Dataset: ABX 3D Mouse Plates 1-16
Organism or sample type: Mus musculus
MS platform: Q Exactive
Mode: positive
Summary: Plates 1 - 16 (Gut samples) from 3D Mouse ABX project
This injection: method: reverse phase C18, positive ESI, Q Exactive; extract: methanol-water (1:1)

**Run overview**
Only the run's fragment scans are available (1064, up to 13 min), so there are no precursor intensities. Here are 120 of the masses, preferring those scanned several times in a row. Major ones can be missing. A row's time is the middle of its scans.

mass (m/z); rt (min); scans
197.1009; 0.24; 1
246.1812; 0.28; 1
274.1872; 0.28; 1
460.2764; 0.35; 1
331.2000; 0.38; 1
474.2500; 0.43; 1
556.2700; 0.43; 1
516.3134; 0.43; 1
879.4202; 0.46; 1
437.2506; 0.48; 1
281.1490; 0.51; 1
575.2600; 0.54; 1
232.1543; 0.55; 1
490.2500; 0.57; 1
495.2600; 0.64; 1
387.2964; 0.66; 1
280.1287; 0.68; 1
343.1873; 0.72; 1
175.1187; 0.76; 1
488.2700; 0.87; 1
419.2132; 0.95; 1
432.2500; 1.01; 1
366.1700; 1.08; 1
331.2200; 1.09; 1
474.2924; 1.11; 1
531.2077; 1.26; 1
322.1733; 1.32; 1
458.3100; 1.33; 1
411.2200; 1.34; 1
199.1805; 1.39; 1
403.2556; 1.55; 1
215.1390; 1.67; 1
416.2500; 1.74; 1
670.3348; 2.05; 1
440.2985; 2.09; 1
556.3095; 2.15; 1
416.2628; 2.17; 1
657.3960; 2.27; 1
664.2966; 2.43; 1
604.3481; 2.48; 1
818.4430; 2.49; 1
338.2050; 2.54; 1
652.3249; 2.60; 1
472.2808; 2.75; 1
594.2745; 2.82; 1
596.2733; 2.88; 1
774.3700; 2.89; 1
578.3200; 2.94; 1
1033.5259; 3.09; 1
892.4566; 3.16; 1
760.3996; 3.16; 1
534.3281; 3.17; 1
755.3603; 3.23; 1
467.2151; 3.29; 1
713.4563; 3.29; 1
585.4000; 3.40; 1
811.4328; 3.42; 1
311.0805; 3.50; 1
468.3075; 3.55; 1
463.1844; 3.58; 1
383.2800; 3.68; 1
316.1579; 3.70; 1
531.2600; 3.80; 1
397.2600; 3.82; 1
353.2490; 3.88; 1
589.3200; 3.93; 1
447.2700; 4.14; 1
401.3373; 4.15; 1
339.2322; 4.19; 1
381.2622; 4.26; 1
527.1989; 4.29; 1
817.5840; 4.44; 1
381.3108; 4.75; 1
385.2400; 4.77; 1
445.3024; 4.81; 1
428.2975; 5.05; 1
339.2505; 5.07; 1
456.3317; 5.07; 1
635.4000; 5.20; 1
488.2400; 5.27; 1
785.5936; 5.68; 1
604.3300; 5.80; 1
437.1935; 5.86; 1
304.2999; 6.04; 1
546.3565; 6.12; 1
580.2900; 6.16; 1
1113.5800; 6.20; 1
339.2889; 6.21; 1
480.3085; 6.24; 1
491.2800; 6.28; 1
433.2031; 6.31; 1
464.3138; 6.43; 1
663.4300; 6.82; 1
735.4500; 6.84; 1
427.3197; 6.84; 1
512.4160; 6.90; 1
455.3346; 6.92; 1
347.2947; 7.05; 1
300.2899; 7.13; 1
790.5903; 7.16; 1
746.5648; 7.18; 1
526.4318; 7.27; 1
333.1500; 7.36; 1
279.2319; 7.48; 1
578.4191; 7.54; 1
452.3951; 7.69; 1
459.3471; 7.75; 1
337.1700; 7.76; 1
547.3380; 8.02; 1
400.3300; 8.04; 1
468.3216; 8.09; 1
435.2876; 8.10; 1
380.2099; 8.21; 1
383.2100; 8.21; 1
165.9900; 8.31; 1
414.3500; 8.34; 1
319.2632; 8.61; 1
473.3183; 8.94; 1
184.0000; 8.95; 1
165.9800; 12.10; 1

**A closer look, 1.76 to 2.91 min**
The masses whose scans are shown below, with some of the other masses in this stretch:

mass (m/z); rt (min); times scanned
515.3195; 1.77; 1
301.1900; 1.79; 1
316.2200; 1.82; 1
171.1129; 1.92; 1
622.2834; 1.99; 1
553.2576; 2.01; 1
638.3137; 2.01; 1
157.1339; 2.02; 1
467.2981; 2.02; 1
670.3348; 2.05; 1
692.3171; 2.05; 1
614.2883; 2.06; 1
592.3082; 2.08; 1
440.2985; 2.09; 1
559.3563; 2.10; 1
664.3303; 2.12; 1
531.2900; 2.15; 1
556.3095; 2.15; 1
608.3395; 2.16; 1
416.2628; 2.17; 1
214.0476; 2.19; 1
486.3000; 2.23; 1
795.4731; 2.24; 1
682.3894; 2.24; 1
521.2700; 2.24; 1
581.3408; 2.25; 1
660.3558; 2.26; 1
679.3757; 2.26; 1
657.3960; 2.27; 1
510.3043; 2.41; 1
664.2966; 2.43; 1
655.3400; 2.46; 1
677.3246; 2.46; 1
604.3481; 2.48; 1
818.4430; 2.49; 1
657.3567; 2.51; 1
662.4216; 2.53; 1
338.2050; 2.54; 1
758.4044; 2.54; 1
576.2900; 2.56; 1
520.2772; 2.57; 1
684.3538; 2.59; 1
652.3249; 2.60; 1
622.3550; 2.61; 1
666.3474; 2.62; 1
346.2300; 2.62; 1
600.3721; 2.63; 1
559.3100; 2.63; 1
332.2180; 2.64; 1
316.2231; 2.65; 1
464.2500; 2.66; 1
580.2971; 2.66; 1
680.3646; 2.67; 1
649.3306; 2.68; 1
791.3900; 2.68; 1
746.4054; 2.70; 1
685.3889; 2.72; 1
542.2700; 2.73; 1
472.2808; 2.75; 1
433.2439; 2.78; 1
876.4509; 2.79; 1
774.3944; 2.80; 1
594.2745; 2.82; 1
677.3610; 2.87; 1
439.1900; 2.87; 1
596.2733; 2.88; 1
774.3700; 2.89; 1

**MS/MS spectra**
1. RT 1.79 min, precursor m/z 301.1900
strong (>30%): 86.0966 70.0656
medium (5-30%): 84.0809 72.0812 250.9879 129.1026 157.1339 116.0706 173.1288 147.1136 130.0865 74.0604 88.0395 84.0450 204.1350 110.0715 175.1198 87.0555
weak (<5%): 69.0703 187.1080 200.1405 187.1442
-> Low-mass fragments fit 173.1288 C8H17N2O2+, 157.1339 C8H17N2O+, 130.0865 C6H12NO2+, 129.1026 C6H13N2O+, 116.0706 C5H10NO2+, 110.0715 C5H8N3+, 88.0395 C3H6NO2+, 87.0555 C3H7N2O+, 86.0966 C5H12N+, 84.0809 C5H10N+, 84.0450 C4H6NO+, 74.0604 C3H8NO+, 72.0812 C4H10N+, 70.0656 C4H8N+. Tentative formulas, best first: C18H25N2O2+, score 0.08. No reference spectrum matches.

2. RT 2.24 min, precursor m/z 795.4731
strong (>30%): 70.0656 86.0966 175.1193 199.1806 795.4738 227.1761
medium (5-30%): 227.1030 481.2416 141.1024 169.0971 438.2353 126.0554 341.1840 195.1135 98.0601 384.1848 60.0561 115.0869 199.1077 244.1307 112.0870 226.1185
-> C36H63N10O10+; most likely C18H31N5O5 as [2M+H]+. No structure assigned. Another ion of the same compound would help confirm this.
Peak formulas, by exact mass:
795.4738 C36H63N10O10+ (precursor)
384.1848 C11H26N7O8+
244.1307 C11H14N7+
227.1761 C12H23N2O2+
227.1030 C10H15N2O4+
226.1185 C10H16N3O3+
199.1806 C11H23N2O+
199.1077 C9H15N2O3+
195.1135 C10H15N2O2+
175.1193 C6H15N4O2+
169.0971 C8H13N2O2+
141.1024 C7H13N2O+
126.0554 C6H8NO2+
115.0869 C5H11N2O+
112.0870 C5H10N3+
98.0601 C5H8NO+
86.0966 C5H12N+
70.0656 C4H8N+

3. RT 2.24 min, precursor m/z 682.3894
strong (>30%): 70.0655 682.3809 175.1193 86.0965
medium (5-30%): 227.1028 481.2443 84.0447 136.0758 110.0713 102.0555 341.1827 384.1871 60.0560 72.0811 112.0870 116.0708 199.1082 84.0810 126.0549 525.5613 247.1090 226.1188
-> Low-mass fragments fit 136.0758 C8H10NO+, 116.0708 C5H10NO2+, 112.0870 C5H10N3+, 110.0713 C5H8N3+, 102.0555 C4H8NO2+, 86.0965 C5H12N+, 84.0810 C5H10N+, 84.0447 C4H6NO+, 72.0811 C4H10N+, 70.0655 C4H8N+. No formula scored well. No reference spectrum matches.

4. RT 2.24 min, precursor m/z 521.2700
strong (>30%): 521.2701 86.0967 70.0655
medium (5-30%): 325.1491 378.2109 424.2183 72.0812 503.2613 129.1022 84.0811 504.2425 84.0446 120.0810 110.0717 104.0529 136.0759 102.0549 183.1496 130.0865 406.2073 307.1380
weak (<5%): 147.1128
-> Neutral losses: NH3 to 504.2425, H2O to 503.2613. Low-mass fragments fit 147.1128 C6H15N2O2+, 136.0759 C8H10NO+, 130.0865 C6H12NO2+, 120.0810 C8H10N+, 102.0549 C4H8NO2+, 86.0967 C5H12N+, 84.0811 C5H10N+, 84.0446 C4H6NO+, 72.0812 C4H10N+, 70.0655 C4H8N+. Tentative formulas, best first: C28H37N6O2S+, score 0.21. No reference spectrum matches.

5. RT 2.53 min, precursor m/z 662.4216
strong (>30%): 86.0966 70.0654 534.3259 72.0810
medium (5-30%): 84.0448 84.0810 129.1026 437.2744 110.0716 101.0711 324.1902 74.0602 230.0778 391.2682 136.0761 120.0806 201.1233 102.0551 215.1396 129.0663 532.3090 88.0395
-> Tentative composition C31H57N7NaO7+.
Peak formulas, by exact mass:
534.3259 C25H45N5NaO6+
532.3090 C25H43N5NaO6+
215.1396 C10H19N2O3+
201.1233 C9H17N2O3+
136.0761 C8H10NO+
129.1026 C6H13N2O+
129.0663 C5H9N2O2+
120.0806 C8H10N+
110.0716 C5H8N3+
102.0551 C4H8NO2+
101.0711 C4H9N2O+
88.0395 C3H6NO2+
86.0966 C5H12N+
84.0810 C5H10N+
84.0448 C4H6NO+
74.0602 C3H8NO+
72.0810 C4H10N+
70.0654 C4H8N+

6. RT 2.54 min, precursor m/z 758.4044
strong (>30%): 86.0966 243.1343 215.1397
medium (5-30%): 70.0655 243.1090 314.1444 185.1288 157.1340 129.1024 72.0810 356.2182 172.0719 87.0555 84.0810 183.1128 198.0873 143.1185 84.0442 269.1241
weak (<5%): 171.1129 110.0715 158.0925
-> Tentative composition C32H56N9O12+.
Peak formulas, by exact mass:
314.1444 C11H24NO9+
243.1343 C11H19N2O4+
243.1090 C9H15N4O4+
215.1397 C10H19N2O3+
198.0873 C8H12N3O3+
185.1288 C9H17N2O2+
183.1128 C9H15N2O2+
172.0719 C6H10N3O3+
171.1129 C8H15N2O2+
158.0925 C6H12N3O2+
157.1340 C8H17N2O+
143.1185 C7H15N2O+
129.1024 C6H13N2O+
110.0715 C5H8N3+
87.0555 C3H7N2O+
86.0966 C5H12N+
84.0810 C5H10N+
84.0442 C4H6NO+
72.0810 C4H10N+
70.0655 C4H8N+

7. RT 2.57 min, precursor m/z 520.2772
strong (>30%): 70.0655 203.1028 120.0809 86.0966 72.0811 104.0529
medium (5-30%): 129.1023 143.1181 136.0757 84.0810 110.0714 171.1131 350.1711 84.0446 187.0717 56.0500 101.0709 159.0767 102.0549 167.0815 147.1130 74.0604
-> C25H38N5O7+; most likely C25H37N5O7 as [M+H]+. No structure assigned.
Peak formulas, by exact mass:
350.1711 C17H24N3O5+
203.1028 C8H15N2O4+
187.0717 C7H11N2O4+
171.1131 C8H15N2O2+
167.0815 C8H11N2O2+
159.0767 C6H11N2O3+
147.1130 C6H15N2O2+
143.1181 C7H15N2O+
136.0757 C8H10NO+
129.1023 C6H13N2O+
120.0809 C8H10N+
110.0714 C5H8N3+
102.0549 C4H8NO2+
101.0709 C4H9N2O+
86.0966 C5H12N+
84.0810 C5H10N+
84.0446 C4H6NO+
74.0604 C3H8NO+
72.0811 C4H10N+
70.0655 C4H8N+
56.0500 C3H6N+

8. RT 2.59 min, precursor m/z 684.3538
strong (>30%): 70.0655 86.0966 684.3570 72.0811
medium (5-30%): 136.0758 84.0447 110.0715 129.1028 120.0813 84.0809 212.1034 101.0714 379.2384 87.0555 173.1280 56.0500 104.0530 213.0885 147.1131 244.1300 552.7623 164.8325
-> Tentative composition C28H51N7NaO11+. Another ion of the same compound would help confirm this.
Peak formulas, by exact mass:
684.3570 C28H51N7NaO11+ (precursor)
212.1034 C9H14N3O3+
173.1280 C8H17N2O2+
147.1131 C6H15N2O2+
136.0758 C8H10NO+
129.1028 C6H13N2O+
120.0813 C8H10N+
110.0715 C5H8N3+
101.0714 C4H9N2O+
87.0555 C3H7N2O+
86.0966 C5H12N+
84.0809 C5H10N+
84.0447 C4H6NO+
72.0811 C4H10N+
70.0655 C4H8N+
56.0500 C3H6N+

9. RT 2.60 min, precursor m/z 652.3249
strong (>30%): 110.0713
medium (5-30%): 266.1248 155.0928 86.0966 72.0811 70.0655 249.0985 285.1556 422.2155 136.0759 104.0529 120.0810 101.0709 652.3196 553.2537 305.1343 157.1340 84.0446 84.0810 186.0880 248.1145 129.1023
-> Low-mass fragments fit 157.1340 C8H17N2O+, 155.0928 C6H11N4O+, 136.0759 C8H10NO+, 129.1023 C6H13N2O+, 120.0810 C8H10N+, 110.0713 C5H8N3+, 101.0709 C4H9N2O+, 86.0966 C5H12N+, 84.0810 C5H10N+, 84.0446 C4H6NO+, 72.0811 C4H10N+, 70.0655 C4H8N+. No formula scored well. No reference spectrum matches.

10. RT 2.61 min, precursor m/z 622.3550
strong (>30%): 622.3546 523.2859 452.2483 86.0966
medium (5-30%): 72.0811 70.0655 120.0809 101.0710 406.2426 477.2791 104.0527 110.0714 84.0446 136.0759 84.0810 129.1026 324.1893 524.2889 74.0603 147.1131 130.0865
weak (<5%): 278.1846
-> Low-mass fragments fit 147.1131 C6H15N2O2+, 136.0759 C8H10NO+, 130.0865 C6H12NO2+, 129.1026 C6H13N2O+, 120.0809 C8H10N+, 110.0714 C5H8N3+, 101.0710 C4H9N2O+, 86.0966 C5H12N+, 84.0810 C5H10N+, 84.0446 C4H6NO+, 74.0603 C3H8NO+, 72.0811 C4H10N+, 70.0655 C4H8N+. Tentative formulas, best first: C28H52N3O12+, score 0.36. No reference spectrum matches.

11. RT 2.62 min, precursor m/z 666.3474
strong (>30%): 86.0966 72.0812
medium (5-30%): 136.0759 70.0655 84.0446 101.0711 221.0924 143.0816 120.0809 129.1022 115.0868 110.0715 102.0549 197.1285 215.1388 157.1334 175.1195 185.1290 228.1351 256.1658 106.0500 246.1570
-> Low-mass fragments fit 143.0816 C6H11N2O2+, 136.0759 C8H10NO+, 120.0809 C8H10N+, 115.0868 C5H11N2O+, 110.0715 C5H8N3+, 106.0500 C3H8NO3+, 102.0549 C4H8NO2+, 101.0711 C4H9N2O+, 86.0966 C5H12N+, 84.0446 C4H6NO+, 72.0812 C4H10N+, 70.0655 C4H8N+. No formula scored well. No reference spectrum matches.

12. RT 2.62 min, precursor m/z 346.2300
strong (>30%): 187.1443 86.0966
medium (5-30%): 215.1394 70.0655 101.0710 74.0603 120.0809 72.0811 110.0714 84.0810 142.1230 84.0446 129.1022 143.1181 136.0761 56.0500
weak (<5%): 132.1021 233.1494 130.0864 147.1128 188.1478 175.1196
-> Low-mass fragments fit 143.1181 C7H15N2O+, 142.1230 C8H16NO+, 136.0761 C8H10NO+, 129.1022 C6H13N2O+, 120.0809 C8H10N+, 110.0714 C5H8N3+, 101.0710 C4H9N2O+, 86.0966 C5H12N+, 84.0810 C5H10N+, 84.0446 C4H6NO+, 74.0603 C3H8NO+, 72.0811 C4H10N+, 70.0655 C4H8N+, 56.0500 C3H6N+. No formula scored well. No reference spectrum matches.

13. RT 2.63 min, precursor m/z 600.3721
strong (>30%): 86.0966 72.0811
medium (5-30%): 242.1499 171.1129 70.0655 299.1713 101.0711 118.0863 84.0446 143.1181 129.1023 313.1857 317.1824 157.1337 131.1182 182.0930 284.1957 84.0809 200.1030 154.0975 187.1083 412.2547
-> C27H50N7O8+; most likely C27H49N7O8 as [M+H]+. No structure assigned.
Peak formulas, by exact mass:
412.2547 C19H34N5O5+
317.1824 C13H25N4O5+
313.1857 C13H29O8+
242.1499 C11H20N3O3+
200.1030 C8H14N3O3+
187.1083 C8H15N2O3+
182.0930 C8H12N3O2+
171.1129 C8H15N2O2+
157.1337 C8H17N2O+
154.0975 C7H12N3O+
143.1181 C7H15N2O+
131.1182 C6H15N2O+
129.1023 C6H13N2O+
118.0863 C5H12NO2+
101.0711 C4H9N2O+
86.0966 C5H12N+
84.0809 C5H10N+
84.0446 C4H6NO+
72.0811 C4H10N+
70.0655 C4H8N+

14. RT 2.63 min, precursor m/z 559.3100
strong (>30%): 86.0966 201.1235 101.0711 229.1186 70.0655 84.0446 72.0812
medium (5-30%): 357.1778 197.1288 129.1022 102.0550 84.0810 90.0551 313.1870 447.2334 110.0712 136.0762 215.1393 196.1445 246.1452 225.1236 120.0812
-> C24H43N6O9+; most likely C24H42N6O9 as [M+H]+. No structure assigned.
Peak formulas, by exact mass:
447.2334 C20H35N2O9+
357.1778 C15H25N4O6+
246.1452 C10H20N3O4+
229.1186 C10H17N2O4+
225.1236 C11H17N2O3+
215.1393 C10H19N2O3+
201.1235 C9H17N2O3+
197.1288 C10H17N2O2+
196.1445 C10H18N3O+
136.0762 C8H10NO+
129.1022 C6H13N2O+
120.0812 C8H10N+
110.0712 C5H8N3+
102.0550 C4H8NO2+
101.0711 C4H9N2O+
90.0551 C3H8NO2+
86.0966 C5H12N+
84.0810 C5H10N+
84.0446 C4H6NO+
72.0812 C4H10N+
70.0655 C4H8N+
Possible structures for C24H42N6O9 [M+H]+ (probability):
CC(C)CC(NC(=O)C(N)CC(=O)O)C(=O)NC(CCC(N)=O)C(=O)NC(CC(C)C)C(=O)NC(C)C(=O)O (in silico), p=10%
other, p=90%

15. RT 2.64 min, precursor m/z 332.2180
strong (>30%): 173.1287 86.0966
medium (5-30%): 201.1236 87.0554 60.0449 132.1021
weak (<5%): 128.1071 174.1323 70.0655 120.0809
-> C15H30N3O5+; most likely C15H29N3O5 as [M+H]+. No structure assigned. Likely class: Carboxylic acids and derivatives.
Peak formulas, by exact mass:
201.1236 C9H17N2O3+
173.1287 C8H17N2O2+
132.1021 C6H14NO2+
128.1071 C7H14NO+
87.0554 C3H7N2O+
86.0966 C5H12N+
60.0449 C2H6NO+
Possible structures for C15H29N3O5 [M+H]+ (probability):
Ser-Ile-Ile, CCC(C)C(NC(=O)C(NC(=O)C(N)CO)C(C)CC)C(=O)O, p=16%
Ser-Ile-Leu, CCC(C)C(NC(=O)C(N)CO)C(=O)NC(CC(C)C)C(=O)O, p=10%
Ser-Leu-Leu, CC(C)CC(NC(=O)C(CC(C)C)NC(=O)C(N)CO)C(=O)O, p=4%
Ser-Leu-Ile, CCC(C)C(NC(=O)C(CC(C)C)NC(=O)C(N)CO)C(=O)O, p=4%
other, p=66%

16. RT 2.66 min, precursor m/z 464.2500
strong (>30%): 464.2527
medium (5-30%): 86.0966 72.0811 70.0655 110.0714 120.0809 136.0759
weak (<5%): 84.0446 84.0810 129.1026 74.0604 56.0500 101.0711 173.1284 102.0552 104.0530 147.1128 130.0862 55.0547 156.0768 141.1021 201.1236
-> Low-mass fragments fit 156.0768 C6H10N3O2+, 147.1128 C6H15N2O2+, 136.0759 C8H10NO+, 129.1026 C6H13N2O+, 120.0809 C8H10N+, 110.0714 C5H8N3+, 102.0552 C4H8NO2+, 101.0711 C4H9N2O+, 86.0966 C5H12N+, 84.0810 C5H10N+, 84.0446 C4H6NO+, 74.0604 C3H8NO+, 72.0811 C4H10N+, 70.0655 C4H8N+, 56.0500 C3H6N+, 55.0547 C4H7+. Tentative formulas, best first: C22H34N5O6+, score 0.20. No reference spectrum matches.

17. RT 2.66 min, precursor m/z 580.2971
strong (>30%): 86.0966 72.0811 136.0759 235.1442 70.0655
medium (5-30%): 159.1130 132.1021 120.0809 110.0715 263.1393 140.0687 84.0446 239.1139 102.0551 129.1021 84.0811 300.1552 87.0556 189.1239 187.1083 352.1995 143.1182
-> Low-mass fragments fit 159.1130 C7H15N2O2+, 143.1182 C7H15N2O+, 136.0759 C8H10NO+, 132.1021 C6H14NO2+, 120.0809 C8H10N+, 110.0715 C5H8N3+, 102.0551 C4H8NO2+, 87.0556 C3H7N2O+, 86.0966 C5H12N+, 84.0811 C5H10N+, 84.0446 C4H6NO+, 72.0811 C4H10N+, 70.0655 C4H8N+. No formula scored well. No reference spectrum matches.

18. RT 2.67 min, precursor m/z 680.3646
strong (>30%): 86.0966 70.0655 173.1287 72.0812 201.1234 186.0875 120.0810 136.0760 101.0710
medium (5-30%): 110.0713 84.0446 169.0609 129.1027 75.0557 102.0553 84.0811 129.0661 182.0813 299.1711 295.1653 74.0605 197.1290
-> Tentative composition C31H50N7O10+.
Peak formulas, by exact mass:
295.1653 C15H23N2O4+
201.1234 C9H17N2O3+
197.1290 C10H17N2O2+
186.0875 C7H12N3O3+
182.0813 C9H12NO3+
173.1287 C8H17N2O2+
169.0609 C7H9N2O3+
136.0760 C8H10NO+
129.1027 C6H13N2O+
129.0661 C5H9N2O2+
120.0810 C8H10N+
110.0713 C5H8N3+
102.0553 C4H8NO2+
101.0710 C4H9N2O+
86.0966 C5H12N+
84.0811 C5H10N+
84.0446 C4H6NO+
75.0557 C2H7N2O+
74.0605 C3H8NO+
72.0812 C4H10N+
70.0655 C4H8N+

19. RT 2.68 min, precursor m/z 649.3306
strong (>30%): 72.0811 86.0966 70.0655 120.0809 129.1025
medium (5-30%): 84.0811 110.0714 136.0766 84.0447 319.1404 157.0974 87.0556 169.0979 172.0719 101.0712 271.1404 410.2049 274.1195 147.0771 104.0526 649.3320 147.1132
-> C29H45N8O9+; most likely C29H44N8O9 as [M+H]+. No structure assigned.
Peak formulas, by exact mass:
649.3320 C29H45N8O9+ (precursor)
410.2049 C18H28N5O6+
274.1195 C14H16N3O3+
172.0719 C6H10N3O3+
169.0979 C8H13N2O2+
157.0974 C7H13N2O2+
147.1132 C6H15N2O2+
147.0771 C5H11N2O3+
136.0766 C8H10NO+
129.1025 C6H13N2O+
120.0809 C8H10N+
110.0714 C5H8N3+
101.0712 C4H9N2O+
87.0556 C3H7N2O+
86.0966 C5H12N+
84.0811 C5H10N+
84.0447 C4H6NO+
72.0811 C4H10N+
70.0655 C4H8N+

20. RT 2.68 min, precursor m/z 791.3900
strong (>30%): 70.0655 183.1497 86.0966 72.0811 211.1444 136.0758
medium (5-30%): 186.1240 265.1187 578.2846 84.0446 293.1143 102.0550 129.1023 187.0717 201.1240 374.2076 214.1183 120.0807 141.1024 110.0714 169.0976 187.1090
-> C36H55N8O12+; most likely C36H54N8O12 as [M+H]+. No structure assigned. Likely class: Polypeptides.
Peak formulas, by exact mass:
214.1183 C9H16N3O3+
211.1444 C11H19N2O2+
201.1240 C9H17N2O3+
187.0717 C7H11N2O4+
186.1240 C8H16N3O2+
183.1497 C10H19N2O+
169.0976 C8H13N2O2+
141.1024 C7H13N2O+
136.0758 C8H10NO+
129.1023 C6H13N2O+
120.0807 C8H10N+
110.0714 C5H8N3+
102.0550 C4H8NO2+
86.0966 C5H12N+
84.0446 C4H6NO+
72.0811 C4H10N+
70.0655 C4H8N+

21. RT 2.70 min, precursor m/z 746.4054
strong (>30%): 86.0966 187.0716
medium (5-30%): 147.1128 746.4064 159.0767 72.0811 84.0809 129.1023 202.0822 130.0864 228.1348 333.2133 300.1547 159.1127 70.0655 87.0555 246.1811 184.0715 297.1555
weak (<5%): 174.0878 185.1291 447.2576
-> Tentative composition C31H56N9O12+.
Peak formulas, by exact mass:
746.4064 C31H56N9O12+ (precursor)
333.2133 C14H29N4O5+
246.1811 C11H24N3O3+
228.1348 C10H18N3O3+
202.0822 C7H12N3O4+
187.0716 C7H11N2O4+
185.1291 C9H17N2O2+
184.0715 C7H10N3O3+
174.0878 C6H12N3O3+
159.1127 C7H15N2O2+
159.0767 C6H11N2O3+
147.1128 C6H15N2O2+
130.0864 C6H12NO2+
129.1023 C6H13N2O+
87.0555 C3H7N2O+
86.0966 C5H12N+
84.0809 C5H10N+
72.0811 C4H10N+
70.0655 C4H8N+

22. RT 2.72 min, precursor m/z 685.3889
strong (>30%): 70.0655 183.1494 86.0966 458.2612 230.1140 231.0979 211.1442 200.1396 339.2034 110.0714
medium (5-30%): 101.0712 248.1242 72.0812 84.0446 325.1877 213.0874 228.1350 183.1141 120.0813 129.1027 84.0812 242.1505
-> Tentative composition C30H53N8O10+.
Peak formulas, by exact mass:
458.2612 C20H36N5O7+
248.1242 C9H18N3O5+
242.1505 C11H20N3O3+
231.0979 C9H15N2O5+
230.1140 C9H16N3O4+
228.1350 C10H18N3O3+
213.0874 C9H13N2O4+
211.1442 C11H19N2O2+
200.1396 C9H18N3O2+
183.1494 C10H19N2O+
129.1027 C6H13N2O+
120.0813 C8H10N+
110.0714 C5H8N3+
101.0712 C4H9N2O+
86.0966 C5H12N+
84.0812 C5H10N+
84.0446 C4H6NO+
72.0812 C4H10N+
70.0655 C4H8N+

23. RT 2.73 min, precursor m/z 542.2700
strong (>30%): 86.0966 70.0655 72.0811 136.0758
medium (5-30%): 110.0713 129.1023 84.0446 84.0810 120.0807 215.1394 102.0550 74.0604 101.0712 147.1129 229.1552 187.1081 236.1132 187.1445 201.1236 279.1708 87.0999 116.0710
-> C25H40N3O10+; most likely C25H39N3O10 as [M+H]+. No structure assigned. Likely class: Carboxylic acids and derivatives.
Peak formulas, by exact mass:
279.1708 C15H23N2O3+
236.1132 C9H18NO6+
229.1552 C11H21N2O3+
215.1394 C10H19N2O3+
201.1236 C9H17N2O3+
187.1445 C9H19N2O2+
187.1081 C8H15N2O3+
147.1129 C6H15N2O2+
136.0758 C8H10NO+
129.1023 C6H13N2O+
120.0807 C8H10N+
116.0710 C5H10NO2+
110.0713 C5H8N3+
102.0550 C4H8NO2+
101.0712 C4H9N2O+
86.0966 C5H12N+
84.0810 C5H10N+
84.0446 C4H6NO+
74.0604 C3H8NO+
72.0811 C4H10N+
70.0655 C4H8N+
Possible structures for C25H39N3O10 [M+H]+ (probability):
CCC(C)C(NC(=O)C(NCC(=O)C(O)C(O)C(O)CO)C(C)O)C(=O)NC(Cc1ccccc1)C(=O)O (in silico), p=17%
other, p=83%

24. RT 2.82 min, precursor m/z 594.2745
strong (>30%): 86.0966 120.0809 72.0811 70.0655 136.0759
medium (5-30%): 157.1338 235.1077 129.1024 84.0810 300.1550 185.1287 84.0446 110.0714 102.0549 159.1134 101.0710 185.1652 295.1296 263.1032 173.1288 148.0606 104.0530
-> Low-mass fragments fit 173.1288 C8H17N2O2+, 159.1134 C7H15N2O2+, 157.1338 C8H17N2O+, 136.0759 C8H10NO+, 129.1024 C6H13N2O+, 120.0809 C8H10N+, 110.0714 C5H8N3+, 102.0549 C4H8NO2+, 101.0710 C4H9N2O+, 86.0966 C5H12N+, 84.0810 C5H10N+, 84.0446 C4H6NO+, 72.0811 C4H10N+, 70.0655 C4H8N+. No formula scored well. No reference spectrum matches.

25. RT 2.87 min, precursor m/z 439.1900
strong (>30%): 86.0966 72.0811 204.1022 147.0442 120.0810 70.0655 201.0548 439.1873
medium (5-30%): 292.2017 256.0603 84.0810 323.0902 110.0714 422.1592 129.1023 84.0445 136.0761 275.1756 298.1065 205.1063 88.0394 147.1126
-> Low-mass fragments fit 147.1126 C6H15N2O2+, 136.0761 C8H10NO+, 129.1023 C6H13N2O+, 120.0810 C8H10N+, 110.0714 C5H8N3+, 88.0394 C3H6NO2+, 86.0966 C5H12N+, 84.0810 C5H10N+, 84.0445 C4H6NO+, 72.0811 C4H10N+, 70.0655 C4H8N+. No formula scored well. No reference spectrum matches.

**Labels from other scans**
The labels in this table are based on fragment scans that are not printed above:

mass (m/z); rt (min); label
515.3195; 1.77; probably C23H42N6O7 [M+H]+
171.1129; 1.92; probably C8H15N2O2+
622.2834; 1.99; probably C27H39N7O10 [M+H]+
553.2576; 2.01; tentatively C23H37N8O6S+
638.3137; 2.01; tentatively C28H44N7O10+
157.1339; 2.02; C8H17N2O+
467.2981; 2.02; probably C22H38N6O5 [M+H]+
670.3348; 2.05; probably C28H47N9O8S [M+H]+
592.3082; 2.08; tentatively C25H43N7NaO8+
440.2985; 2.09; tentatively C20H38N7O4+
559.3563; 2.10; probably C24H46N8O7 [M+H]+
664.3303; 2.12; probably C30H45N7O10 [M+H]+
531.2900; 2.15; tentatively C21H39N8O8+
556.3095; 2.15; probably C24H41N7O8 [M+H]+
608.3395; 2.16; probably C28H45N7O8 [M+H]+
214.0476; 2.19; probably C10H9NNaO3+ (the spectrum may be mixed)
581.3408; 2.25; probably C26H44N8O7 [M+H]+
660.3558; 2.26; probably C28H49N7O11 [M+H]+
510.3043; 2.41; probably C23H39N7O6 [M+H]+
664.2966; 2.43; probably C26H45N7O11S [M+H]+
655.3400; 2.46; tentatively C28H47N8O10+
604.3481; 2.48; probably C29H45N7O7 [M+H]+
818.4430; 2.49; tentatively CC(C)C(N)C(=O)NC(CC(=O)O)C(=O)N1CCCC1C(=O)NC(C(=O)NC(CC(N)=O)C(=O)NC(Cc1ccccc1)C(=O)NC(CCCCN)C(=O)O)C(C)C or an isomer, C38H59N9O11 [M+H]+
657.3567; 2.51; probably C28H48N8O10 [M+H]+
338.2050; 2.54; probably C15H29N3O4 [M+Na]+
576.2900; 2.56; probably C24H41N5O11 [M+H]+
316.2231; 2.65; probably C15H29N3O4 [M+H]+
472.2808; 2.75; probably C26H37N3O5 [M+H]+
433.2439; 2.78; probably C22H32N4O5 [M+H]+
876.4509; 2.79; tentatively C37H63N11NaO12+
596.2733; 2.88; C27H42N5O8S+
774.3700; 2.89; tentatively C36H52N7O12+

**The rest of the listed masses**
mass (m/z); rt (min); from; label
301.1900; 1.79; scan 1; no label
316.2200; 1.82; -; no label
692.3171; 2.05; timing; probably [M+Na]+ of the molecule that gives 670.3348 (C28H47N9O8S)
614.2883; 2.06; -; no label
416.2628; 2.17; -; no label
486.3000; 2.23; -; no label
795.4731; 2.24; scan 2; probably C18H31N5O5 [2M+H]+
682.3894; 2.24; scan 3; no label
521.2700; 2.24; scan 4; no label
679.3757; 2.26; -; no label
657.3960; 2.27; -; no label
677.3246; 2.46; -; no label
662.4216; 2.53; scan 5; tentatively C31H57N7NaO7+
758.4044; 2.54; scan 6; tentatively C32H56N9O12+
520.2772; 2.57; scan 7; probably C25H37N5O7 [M+H]+
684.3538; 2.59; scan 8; tentatively C28H51N7NaO11+
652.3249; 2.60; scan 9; no label
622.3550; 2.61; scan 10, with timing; probably [M+Na]+ of the molecule that gives 600.3721 (C27H49N7O8)
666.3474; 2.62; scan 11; no label
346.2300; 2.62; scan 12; no label
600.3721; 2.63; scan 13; probably C27H49N7O8 [M+H]+
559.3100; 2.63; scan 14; probably C24H42N6O9 [M+H]+
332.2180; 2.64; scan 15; probably C15H29N3O5 [M+H]+
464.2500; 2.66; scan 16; no label
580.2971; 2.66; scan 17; no label
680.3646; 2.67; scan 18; tentatively C31H50N7O10+
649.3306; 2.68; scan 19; probably C29H44N8O9 [M+H]+
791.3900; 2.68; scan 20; probably C36H54N8O12 [M+H]+
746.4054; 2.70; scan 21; tentatively C31H56N9O12+
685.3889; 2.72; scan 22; tentatively C30H53N8O10+
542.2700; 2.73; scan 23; probably C25H39N3O10 [M+H]+
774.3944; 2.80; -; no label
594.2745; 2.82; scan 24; no label
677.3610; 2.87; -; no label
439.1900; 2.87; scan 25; no label

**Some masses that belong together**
- At 2.05 min, 2 masses probably come from one molecule, C28H47N9O8S: 670.3348 [M+H]+ and 692.3171 [M+Na]+.
- At 2.63 min, 2 masses probably come from one molecule, C27H49N7O8: 600.3721 [M+H]+ and 622.3550 [M+Na]+.